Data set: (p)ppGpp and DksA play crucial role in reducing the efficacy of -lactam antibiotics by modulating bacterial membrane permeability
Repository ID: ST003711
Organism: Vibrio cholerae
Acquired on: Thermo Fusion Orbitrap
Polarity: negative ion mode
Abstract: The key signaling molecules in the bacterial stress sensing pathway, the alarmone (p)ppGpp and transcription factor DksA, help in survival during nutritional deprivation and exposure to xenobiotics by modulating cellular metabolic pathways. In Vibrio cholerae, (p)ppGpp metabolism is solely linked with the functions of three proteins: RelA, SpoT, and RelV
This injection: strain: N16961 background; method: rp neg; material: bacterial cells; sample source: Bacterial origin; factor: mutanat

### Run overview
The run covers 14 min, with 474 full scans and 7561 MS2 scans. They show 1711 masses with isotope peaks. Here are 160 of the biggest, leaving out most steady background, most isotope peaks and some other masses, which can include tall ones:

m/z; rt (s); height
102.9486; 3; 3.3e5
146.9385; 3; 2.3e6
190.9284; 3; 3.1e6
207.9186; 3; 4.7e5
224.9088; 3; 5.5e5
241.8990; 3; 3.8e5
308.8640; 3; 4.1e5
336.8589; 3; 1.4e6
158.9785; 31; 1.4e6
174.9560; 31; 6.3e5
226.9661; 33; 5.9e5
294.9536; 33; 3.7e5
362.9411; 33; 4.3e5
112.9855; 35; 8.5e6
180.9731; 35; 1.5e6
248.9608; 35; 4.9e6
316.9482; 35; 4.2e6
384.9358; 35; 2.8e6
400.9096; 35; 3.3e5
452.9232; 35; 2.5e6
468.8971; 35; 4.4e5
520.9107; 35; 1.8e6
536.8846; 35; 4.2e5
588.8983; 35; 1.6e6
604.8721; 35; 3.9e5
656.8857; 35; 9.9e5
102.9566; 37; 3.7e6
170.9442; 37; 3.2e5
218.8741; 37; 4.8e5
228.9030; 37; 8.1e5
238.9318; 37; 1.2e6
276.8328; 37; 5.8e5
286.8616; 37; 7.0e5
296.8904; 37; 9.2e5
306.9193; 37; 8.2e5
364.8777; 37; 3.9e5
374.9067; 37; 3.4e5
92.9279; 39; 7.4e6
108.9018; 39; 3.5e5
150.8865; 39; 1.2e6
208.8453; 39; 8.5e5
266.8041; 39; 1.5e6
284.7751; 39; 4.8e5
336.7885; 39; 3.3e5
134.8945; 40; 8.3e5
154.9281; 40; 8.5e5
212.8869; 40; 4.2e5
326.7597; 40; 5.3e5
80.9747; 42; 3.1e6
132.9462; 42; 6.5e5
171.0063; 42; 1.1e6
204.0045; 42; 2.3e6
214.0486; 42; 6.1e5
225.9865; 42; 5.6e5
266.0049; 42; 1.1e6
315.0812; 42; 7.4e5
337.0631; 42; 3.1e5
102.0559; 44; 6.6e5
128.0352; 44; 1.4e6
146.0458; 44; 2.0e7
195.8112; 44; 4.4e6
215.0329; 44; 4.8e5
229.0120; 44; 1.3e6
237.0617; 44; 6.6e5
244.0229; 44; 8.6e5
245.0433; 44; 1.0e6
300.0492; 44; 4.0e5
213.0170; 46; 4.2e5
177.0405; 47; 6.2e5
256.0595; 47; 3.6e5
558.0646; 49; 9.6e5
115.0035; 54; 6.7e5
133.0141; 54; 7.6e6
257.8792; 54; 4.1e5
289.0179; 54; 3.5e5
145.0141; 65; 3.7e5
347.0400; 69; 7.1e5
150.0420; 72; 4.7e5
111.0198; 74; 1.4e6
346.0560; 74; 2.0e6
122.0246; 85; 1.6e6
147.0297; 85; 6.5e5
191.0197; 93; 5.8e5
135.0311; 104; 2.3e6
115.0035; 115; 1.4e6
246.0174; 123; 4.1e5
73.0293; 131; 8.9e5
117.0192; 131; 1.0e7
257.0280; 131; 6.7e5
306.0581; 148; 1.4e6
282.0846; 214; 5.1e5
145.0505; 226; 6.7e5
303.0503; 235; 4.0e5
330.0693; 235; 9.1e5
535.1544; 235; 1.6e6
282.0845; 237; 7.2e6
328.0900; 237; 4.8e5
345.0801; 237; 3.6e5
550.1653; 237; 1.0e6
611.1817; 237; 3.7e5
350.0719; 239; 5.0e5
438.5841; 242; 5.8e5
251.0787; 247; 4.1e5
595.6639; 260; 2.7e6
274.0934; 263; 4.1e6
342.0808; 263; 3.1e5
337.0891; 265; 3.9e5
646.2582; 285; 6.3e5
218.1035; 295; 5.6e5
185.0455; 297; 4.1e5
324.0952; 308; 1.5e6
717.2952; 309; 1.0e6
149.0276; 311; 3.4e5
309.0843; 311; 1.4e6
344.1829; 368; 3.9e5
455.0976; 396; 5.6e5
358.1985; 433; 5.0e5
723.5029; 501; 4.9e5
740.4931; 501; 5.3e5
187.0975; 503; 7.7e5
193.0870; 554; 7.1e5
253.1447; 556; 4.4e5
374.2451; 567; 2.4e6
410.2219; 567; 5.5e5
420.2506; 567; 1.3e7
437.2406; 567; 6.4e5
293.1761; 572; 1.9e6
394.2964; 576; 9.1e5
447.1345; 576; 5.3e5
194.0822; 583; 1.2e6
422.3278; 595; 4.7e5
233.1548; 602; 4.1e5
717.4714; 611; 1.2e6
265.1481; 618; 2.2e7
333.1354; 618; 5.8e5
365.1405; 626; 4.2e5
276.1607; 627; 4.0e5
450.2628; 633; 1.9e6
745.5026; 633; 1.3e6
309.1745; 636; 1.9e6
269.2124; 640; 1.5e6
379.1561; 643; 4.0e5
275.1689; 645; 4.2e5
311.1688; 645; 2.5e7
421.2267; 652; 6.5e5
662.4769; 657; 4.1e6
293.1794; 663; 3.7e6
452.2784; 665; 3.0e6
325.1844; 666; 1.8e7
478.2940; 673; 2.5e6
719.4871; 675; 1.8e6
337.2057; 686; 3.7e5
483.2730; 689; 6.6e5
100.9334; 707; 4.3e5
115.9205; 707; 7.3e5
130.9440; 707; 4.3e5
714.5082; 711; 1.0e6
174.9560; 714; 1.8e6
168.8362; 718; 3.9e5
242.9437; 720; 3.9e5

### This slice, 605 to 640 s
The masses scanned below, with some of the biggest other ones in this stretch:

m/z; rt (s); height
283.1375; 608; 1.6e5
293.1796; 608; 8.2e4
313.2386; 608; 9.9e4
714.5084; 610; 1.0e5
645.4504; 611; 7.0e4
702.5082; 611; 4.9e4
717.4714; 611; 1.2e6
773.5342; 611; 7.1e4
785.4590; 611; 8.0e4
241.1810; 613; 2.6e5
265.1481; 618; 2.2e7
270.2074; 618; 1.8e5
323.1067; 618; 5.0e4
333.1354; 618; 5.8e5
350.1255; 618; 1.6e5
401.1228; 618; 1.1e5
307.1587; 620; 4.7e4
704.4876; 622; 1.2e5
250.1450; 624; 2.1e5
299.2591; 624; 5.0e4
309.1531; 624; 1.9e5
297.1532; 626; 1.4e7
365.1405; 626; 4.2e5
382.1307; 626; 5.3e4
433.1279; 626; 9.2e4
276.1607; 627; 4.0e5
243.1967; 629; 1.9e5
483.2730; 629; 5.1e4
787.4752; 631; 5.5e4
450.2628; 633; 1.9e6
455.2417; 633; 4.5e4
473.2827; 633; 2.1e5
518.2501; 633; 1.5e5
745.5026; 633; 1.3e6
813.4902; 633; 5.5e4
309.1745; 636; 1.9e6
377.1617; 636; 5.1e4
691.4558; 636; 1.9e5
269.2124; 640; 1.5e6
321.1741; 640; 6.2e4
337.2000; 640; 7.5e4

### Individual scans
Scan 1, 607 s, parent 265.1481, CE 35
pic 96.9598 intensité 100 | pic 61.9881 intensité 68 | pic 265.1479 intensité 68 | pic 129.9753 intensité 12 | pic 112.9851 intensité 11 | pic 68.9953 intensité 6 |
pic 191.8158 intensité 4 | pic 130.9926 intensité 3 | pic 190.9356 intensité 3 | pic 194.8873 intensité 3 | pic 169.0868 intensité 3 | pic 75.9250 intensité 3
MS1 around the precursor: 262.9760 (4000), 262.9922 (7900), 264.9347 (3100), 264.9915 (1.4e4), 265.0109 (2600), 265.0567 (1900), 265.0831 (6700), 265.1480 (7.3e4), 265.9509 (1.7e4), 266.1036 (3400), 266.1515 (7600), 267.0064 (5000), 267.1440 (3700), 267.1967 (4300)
Composition C12H25O4S-; not identified further. Likely class: Organic sulfuric acids and derivatives.
Peak assignments: 96.9598: HO4S- (loss of C12H24); 265.1479: precursor

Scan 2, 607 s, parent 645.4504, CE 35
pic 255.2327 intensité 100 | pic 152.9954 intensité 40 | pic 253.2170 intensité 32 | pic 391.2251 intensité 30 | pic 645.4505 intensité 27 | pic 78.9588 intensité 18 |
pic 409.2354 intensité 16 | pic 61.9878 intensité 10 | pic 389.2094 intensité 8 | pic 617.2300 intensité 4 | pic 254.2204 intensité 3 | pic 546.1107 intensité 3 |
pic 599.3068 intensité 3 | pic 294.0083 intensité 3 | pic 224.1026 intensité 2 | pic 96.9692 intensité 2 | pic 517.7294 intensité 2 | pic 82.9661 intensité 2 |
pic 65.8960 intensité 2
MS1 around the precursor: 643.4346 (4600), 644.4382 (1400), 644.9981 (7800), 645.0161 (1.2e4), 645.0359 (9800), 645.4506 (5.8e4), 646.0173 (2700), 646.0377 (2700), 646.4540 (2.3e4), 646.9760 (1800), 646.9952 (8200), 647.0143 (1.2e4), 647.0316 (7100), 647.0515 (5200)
phosphatidic acid; PA 16:0_16:1; C35H67O8P; [M-H]-.
Peak assignments: 78.9588: O3P-; 152.9954: C3H6O5P-; 253.2170: C16H29O2-; 255.2327: C16H31O2-; 389.2094: C19H34O6P-; 391.2251: C19H36O6P-; 409.2354: C19H38O7P-; 645.4505: precursor

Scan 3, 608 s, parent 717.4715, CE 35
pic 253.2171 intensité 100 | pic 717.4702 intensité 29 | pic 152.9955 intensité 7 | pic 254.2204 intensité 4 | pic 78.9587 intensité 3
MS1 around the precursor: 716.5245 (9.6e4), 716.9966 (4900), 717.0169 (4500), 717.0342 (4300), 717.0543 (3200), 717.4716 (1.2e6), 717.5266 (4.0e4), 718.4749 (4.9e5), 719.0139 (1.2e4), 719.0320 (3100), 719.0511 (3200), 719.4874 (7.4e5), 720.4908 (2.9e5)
Level 3: PG 16:1_16:1 | C38H71O10P | [M-H]-.
Peak assignments: 152.9955: C3H6O5P-; 253.2171: C16H29O2-; 717.4702: precursor

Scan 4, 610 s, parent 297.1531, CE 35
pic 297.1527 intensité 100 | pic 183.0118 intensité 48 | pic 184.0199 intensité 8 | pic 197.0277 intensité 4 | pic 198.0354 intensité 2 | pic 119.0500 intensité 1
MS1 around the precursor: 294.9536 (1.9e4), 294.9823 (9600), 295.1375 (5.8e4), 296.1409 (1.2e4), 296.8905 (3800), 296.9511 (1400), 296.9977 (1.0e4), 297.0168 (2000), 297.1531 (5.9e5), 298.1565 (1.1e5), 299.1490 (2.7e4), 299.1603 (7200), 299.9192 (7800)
C16H25O3S-; most likely C16H26O3S as [M-H]-. No structure assigned. Likely class: Benzene and substituted derivatives.
Peak assignments: 183.0118: C8H7O3S- (loss of C8H18); 184.0199: C8H8O3S-•; 197.0277: C9H9O3S- (loss of C7H16); 297.1527: precursor
Structure candidates for C16H26O3S [M-H]-, most likely first: 0.19 4-decan-3-ylbenzenesulfonic acid, CCCCCCCC(CC)c1ccc(S(=O)(=O)O)cc1; 0.07 4-decan-2-ylbenzenesulfonic acid, CCCCCCCCC(C)c1ccc(S(=O)(=O)O)cc1; 0.05 4-decylbenzenesulfonic acid, CCCCCCCCCCc1ccc(S(=O)(=O)O)cc1; 0.04 4-decan-5-ylbenzenesulfonic acid, CCCCCC(CCCC)c1ccc(S(=O)(=O)O)cc1; 0.04 C10-LAS, CCCCCCC(CCC)c1ccc(S(=O)(=O)O)cc1; 0.61 not listed

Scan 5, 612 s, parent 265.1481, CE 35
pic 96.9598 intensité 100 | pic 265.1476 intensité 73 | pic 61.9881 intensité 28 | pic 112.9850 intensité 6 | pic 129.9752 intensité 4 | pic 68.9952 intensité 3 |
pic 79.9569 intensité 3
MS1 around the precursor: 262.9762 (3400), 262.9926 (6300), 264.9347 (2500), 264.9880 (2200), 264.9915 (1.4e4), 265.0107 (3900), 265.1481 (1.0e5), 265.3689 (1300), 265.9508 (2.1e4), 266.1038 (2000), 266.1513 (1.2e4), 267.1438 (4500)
Composition C12H25O4S-; not identified further. Likely class: Organic sulfuric acids and derivatives.
Peak assignments: 96.9598: HO4S- (loss of C12H24); 265.1476: precursor

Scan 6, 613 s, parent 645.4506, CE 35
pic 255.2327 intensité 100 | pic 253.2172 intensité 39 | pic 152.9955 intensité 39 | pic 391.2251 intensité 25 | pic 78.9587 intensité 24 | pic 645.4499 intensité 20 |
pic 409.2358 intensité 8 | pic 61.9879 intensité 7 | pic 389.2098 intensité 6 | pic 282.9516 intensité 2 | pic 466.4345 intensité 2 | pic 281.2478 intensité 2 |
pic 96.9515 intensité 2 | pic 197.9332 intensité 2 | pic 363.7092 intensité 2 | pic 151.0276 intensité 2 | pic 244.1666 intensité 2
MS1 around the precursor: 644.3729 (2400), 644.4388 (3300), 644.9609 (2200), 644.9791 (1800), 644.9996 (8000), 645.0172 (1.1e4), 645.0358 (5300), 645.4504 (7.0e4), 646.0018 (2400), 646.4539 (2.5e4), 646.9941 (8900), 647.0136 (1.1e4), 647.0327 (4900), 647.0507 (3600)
[M-H]- of PA 16:0_16:1, C35H67O8P (rule-based lipid annotation).
Peak assignments: 78.9587: O3P-; 152.9955: C3H6O5P-; 253.2172: C16H29O2-; 255.2327: C16H31O2-; 389.2098: C19H34O6P-; 391.2251: C19H36O6P-; 409.2358: C19H38O7P-; 645.4499: precursor

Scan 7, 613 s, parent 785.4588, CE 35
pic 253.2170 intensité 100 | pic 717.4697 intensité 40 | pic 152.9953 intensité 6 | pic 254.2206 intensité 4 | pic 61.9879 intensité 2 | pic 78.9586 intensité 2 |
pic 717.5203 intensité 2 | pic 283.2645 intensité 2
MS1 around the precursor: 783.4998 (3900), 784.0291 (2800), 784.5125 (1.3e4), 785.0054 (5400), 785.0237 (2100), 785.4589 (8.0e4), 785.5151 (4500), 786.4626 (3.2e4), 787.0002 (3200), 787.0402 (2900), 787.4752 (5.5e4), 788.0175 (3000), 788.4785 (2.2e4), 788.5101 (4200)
Elutes with scan 3, and the two masses fit one molecule, C38H71O10P, as [M-H]- there and [M-H+HCOONa]- here. The ion is then C39H71NaO12P-.
Peak assignments: 253.2170: C16H29O2-; 717.4697: C38H70O10P- (loss of CHNaO2)

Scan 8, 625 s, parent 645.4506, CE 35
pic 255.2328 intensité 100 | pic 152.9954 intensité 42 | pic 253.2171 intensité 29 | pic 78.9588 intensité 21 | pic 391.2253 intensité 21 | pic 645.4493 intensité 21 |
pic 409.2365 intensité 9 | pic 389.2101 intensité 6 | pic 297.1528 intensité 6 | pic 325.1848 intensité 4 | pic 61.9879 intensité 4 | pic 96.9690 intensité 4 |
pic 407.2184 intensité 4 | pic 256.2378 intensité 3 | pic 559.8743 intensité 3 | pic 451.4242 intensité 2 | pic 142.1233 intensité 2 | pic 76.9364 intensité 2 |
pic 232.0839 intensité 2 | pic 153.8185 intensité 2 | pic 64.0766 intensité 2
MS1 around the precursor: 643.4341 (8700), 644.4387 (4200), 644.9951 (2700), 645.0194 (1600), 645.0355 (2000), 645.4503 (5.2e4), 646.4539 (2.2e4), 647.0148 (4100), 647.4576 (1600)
PA 16:0_16:1, C35H67O8P, [M-H]-; phosphatidic acid by its class-specific fragments. Chain lengths come from the fragments; sn-positions and double-bond positions are open.
Peak assignments: 78.9588: O3P-; 152.9954: C3H6O5P-; 253.2171: C16H29O2-; 255.2328: C16H31O2-; 389.2101: C19H34O6P-; 391.2253: C19H36O6P-; 409.2365: C19H38O7P-; 645.4493: precursor

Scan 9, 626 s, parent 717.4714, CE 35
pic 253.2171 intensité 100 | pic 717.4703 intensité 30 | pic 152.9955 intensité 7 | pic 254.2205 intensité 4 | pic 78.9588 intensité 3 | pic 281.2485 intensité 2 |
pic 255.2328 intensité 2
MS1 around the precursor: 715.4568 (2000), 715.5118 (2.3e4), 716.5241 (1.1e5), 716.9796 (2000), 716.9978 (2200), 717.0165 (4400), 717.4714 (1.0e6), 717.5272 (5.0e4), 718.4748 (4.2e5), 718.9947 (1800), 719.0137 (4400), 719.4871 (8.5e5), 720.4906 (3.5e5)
phosphatidylglycerol (or its isomer BMP); PG 16:1_16:1; C38H71O10P; [M-H]-. Double-bond positions are not determined.
Peak assignments: 152.9955: C3H6O5P-; 253.2171: C16H29O2-; 717.4703: precursor

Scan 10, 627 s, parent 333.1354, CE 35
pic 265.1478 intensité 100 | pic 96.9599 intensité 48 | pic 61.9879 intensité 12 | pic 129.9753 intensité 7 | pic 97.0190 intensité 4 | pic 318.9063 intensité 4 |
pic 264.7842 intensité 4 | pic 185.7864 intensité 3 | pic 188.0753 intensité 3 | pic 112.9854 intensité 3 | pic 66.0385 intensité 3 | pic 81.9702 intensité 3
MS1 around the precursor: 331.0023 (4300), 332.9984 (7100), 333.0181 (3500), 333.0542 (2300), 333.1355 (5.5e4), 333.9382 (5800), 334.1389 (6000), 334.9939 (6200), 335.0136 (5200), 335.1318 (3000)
Composition C13H26NaO6S-; not identified further. Likely class: Organic sulfuric acids and derivatives. Another ion of the same compound would help confirm this.
Peak assignments: 96.9599: HO4S-; 265.1478: C12H25O4S- (loss of CHNaO2)

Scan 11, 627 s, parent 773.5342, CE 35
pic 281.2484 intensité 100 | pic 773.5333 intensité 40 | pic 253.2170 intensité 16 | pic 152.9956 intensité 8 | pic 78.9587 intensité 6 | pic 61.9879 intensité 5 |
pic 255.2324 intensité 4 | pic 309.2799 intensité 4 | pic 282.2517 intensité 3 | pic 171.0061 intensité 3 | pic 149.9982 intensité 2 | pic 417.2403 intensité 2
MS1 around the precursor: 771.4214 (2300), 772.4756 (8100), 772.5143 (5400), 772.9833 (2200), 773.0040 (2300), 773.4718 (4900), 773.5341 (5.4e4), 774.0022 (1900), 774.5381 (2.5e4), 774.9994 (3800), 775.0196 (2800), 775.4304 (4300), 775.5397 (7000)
The fragments point to phosphatidylglycerol (or its isomer BMP): PG 18:1_18:1, C42H79O10P, [M-H]-.
Peak assignments: 78.9587: O3P-; 152.9956: C3H6O5P-; 253.2170: C16H29O2-; 255.2324: C16H31O2-; 281.2484: C18H33O2-; 773.5333: precursor

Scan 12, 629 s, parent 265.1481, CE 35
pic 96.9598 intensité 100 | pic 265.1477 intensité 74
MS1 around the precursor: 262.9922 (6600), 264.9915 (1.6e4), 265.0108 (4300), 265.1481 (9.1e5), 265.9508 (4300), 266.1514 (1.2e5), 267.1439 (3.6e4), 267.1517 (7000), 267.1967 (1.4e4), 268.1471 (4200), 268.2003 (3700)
Dodecyl sulfate, CCCCCCCCCCCCOS(=O)(=O)O or a close isomer (C12H26O4S, [M-H]-). Likely class: Organic sulfuric acids and derivatives.
Peak assignments: 96.9598: HO4S- (loss of C12H24); 265.1477: precursor

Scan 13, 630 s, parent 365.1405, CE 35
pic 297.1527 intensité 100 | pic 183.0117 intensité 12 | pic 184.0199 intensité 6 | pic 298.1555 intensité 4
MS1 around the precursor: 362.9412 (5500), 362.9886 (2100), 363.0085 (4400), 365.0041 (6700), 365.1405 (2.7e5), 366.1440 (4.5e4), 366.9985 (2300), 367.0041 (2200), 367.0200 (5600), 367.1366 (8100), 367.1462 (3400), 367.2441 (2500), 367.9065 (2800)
This mass peaks at the same time as that of scan 4, and together they fit one molecule, C16H26O3S, as [M-H]- there and [M-H+HCOONa]- here. That would make the ion C17H26NaO5S-.
Peak assignments: 183.0117: C8H7O3S- (loss of C9H19NaO2); 297.1527: C16H25O3S- (loss of CHNaO2)

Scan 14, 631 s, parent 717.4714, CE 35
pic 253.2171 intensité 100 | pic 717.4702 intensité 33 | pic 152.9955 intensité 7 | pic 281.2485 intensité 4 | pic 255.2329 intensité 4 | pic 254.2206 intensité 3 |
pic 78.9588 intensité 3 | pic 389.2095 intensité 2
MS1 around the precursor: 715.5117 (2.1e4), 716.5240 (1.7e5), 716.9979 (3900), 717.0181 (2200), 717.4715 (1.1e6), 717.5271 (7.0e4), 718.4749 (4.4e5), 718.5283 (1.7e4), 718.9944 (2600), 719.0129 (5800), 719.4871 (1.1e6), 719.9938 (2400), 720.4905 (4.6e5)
Fragments are those of a phosphatidylglycerol (or its isomer BMP). Mass fits PG 16:1_16:1, C38H71O10P, as [M-H]-.
Peak assignments: 152.9955: C3H6O5P-; 253.2171: C16H29O2-; 281.2485: C18H33O2-; 717.4702: precursor

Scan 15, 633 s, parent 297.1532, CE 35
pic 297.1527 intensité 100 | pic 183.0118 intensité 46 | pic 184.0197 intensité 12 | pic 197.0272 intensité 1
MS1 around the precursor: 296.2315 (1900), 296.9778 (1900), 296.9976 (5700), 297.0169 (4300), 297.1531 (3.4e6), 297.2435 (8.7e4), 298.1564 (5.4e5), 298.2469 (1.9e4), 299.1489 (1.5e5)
Composition C16H25O3S-; not identified further. Likely class: Benzene and substituted derivatives.
Peak assignments: 183.0118: C8H7O3S- (loss of C8H18); 184.0197: C8H8O3S-•; 297.1527: precursor

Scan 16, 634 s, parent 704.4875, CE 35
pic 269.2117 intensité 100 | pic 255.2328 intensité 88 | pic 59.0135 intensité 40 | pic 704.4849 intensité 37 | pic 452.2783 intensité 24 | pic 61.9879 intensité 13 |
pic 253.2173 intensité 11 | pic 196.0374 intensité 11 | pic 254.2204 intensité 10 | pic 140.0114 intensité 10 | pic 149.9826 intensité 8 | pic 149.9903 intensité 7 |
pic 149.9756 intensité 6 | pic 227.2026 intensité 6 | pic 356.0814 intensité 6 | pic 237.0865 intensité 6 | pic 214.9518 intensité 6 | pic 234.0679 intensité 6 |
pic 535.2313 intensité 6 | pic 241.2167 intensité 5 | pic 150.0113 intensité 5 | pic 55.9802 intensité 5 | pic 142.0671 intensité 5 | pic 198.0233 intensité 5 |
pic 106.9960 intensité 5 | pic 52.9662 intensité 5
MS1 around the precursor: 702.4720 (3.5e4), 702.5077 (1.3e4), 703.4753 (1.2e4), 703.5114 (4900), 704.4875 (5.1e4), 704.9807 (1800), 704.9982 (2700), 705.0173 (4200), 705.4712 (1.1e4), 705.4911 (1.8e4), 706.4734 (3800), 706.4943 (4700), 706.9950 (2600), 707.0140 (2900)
Composition C37H71NO9P-; not identified further. Likely class: Glycerophospholipids.
Peak assignments: 59.0135: C2H3O2-; 140.0114: C2H7NO4P-; 196.0374: C5H11NO5P-; 241.2167: C15H29O2-; 253.2173: C16H29O2-; 255.2328: C16H31O2-; 269.2117: C16H29O3-; 452.2783: C21H43NO7P-; 704.4849: precursor

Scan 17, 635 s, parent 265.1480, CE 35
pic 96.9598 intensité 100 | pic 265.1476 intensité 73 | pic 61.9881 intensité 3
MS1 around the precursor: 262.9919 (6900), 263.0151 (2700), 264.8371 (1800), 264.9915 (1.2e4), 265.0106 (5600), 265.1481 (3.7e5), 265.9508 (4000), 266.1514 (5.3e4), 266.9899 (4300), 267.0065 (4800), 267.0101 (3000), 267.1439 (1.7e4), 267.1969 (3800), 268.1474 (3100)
Dodecyl sulfate, CCCCCCCCCCCCOS(=O)(=O)O or a close isomer (C12H26O4S, [M-H]-). Likely class: Organic sulfuric acids and derivatives.
Peak assignments: 96.9598: HO4S- (loss of C12H24); 265.1476: precursor

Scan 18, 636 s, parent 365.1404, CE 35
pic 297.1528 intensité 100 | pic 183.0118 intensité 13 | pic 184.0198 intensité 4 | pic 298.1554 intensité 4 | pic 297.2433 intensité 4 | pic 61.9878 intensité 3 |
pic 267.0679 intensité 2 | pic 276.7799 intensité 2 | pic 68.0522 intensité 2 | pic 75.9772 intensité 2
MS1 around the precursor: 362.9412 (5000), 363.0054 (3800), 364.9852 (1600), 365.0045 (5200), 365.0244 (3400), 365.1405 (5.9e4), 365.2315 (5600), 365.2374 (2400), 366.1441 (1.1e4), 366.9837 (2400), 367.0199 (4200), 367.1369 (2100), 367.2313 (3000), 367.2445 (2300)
This mass peaks at the same time as that of scan 4, and together they fit one molecule, C16H26O3S, as [M-H]- there and [M-H+HCOONa]- here. That would make the ion C17H26NaO5S-.
Peak assignments: 183.0118: C8H7O3S- (loss of C9H19NaO2); 297.1528: C16H25O3S- (loss of CHNaO2)

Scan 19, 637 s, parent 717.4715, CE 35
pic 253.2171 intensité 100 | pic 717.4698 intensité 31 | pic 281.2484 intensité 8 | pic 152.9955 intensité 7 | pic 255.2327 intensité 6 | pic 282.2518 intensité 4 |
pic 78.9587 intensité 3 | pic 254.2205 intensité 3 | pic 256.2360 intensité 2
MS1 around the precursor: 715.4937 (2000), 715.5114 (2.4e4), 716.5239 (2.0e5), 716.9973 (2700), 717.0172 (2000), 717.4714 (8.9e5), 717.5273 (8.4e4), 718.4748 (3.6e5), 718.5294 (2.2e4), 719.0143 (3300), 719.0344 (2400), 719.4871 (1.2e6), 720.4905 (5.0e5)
Level 3: PG 16:1_16:1 | C38H71O10P | [M-H]-.
Peak assignments: 152.9955: C3H6O5P-; 253.2171: C16H29O2-; 255.2327: C16H31O2-; 281.2484: C18H33O2-; 717.4698: precursor

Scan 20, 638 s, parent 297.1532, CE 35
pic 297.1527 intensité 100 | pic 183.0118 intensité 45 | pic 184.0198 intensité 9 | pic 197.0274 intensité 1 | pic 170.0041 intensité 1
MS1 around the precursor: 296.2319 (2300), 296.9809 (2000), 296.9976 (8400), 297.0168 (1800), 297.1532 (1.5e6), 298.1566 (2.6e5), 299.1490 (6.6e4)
Composition C16H25O3S-; not identified further. Likely class: Benzene and substituted derivatives.
Peak assignments: 183.0118: C8H7O3S- (loss of C8H18); 184.0198: C8H8O3S-•; 297.1527: precursor

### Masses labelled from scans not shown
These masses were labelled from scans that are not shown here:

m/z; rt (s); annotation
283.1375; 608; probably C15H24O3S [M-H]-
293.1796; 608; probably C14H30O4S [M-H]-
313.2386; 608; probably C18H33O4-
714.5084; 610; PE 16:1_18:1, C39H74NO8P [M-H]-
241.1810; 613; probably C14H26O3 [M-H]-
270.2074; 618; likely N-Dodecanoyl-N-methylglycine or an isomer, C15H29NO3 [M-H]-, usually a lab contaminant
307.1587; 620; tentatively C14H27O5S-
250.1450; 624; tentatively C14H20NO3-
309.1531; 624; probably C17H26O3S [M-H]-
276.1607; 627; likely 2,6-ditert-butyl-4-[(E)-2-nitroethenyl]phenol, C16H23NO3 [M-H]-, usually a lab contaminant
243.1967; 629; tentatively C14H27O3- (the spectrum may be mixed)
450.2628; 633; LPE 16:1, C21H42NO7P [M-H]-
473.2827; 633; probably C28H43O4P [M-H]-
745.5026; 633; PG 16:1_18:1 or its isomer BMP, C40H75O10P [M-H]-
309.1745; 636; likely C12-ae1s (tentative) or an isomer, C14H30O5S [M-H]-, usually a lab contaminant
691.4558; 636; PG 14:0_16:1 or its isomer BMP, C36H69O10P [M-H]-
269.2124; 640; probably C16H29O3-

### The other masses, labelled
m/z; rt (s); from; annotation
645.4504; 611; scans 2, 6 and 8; PA 16:0_16:1, C35H67O8P [M-H]-
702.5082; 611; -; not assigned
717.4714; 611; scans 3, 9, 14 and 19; PG 16:1_16:1 or its isomer BMP, C38H71O10P [M-H]-
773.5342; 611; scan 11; PG 18:1_18:1 or its isomer BMP, C42H79O10P [M-H]-
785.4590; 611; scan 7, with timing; probably [M-H+HCOONa]- of the molecule that gives 717.4714 (PG 16:1_16:1 or its isomer BMP)
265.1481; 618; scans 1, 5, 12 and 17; Dodecyl sulfate or an isomer, C12H26O4S [M-H]-, usually a lab contaminant
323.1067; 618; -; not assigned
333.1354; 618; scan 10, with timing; probably [M-H+HCOONa]- of the molecule that gives 265.1481 (Dodecyl sulfate or an isomer), usually a lab contaminant
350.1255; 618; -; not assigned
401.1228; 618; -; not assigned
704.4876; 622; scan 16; C37H71NO9P-
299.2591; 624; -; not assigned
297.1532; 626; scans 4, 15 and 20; probably C16H26O3S [M-H]-
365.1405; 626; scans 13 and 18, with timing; probably [M-H+HCOONa]- of the molecule that gives 297.1532 (C16H26O3S)
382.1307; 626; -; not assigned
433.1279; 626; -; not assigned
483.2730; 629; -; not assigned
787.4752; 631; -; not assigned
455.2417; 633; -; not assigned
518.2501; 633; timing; probably [M-H+HCOONa]- of the molecule that gives 450.2628 (LPE 16:1)
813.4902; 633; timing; probably [M-H+HCOONa]- of the molecule that gives 745.5026 (PG 16:1_18:1 or its isomer BMP)
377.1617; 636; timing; probably [M-H+HCOONa]- of the molecule that gives 309.1745 (likely C12-ae1s (tentative) or an isomer), usually a lab contaminant
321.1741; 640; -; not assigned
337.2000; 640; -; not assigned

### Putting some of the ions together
- At 611 s, 2 masses probably come from one molecule, PG 16:1_16:1 or its isomer BMP (C38H71O10P): 717.4714 [M-H]- and 785.4590 [M-H+HCOONa]-.
- At 618 s, 2 masses probably come from one molecule, Dodecyl sulfate or an isomer (C12H26O4S), usually a lab contaminant: 265.1481 [M-H]- and 333.1354 [M-H+HCOONa]-.
- At 626 s, 2 masses probably come from one molecule, C16H26O3S: 297.1532 [M-H]- and 365.1405 [M-H+HCOONa]-.
- At 633 s, 2 masses probably come from one molecule, LPE 16:1 (C21H42NO7P): 450.2628 [M-H]- and 518.2501 [M-H+HCOONa]-.
- At 633 s, 2 masses probably come from one molecule, PG 16:1_18:1 or its isomer BMP (C40H75O10P): 745.5026 [M-H]- and 813.4902 [M-H+HCOONa]-.
- At 636 s, 2 masses probably come from one molecule, likely C12-ae1s (tentative) or an isomer (C14H30O5S), usually a lab contaminant: 309.1745 [M-H]- and 377.1617 [M-H+HCOONa]-.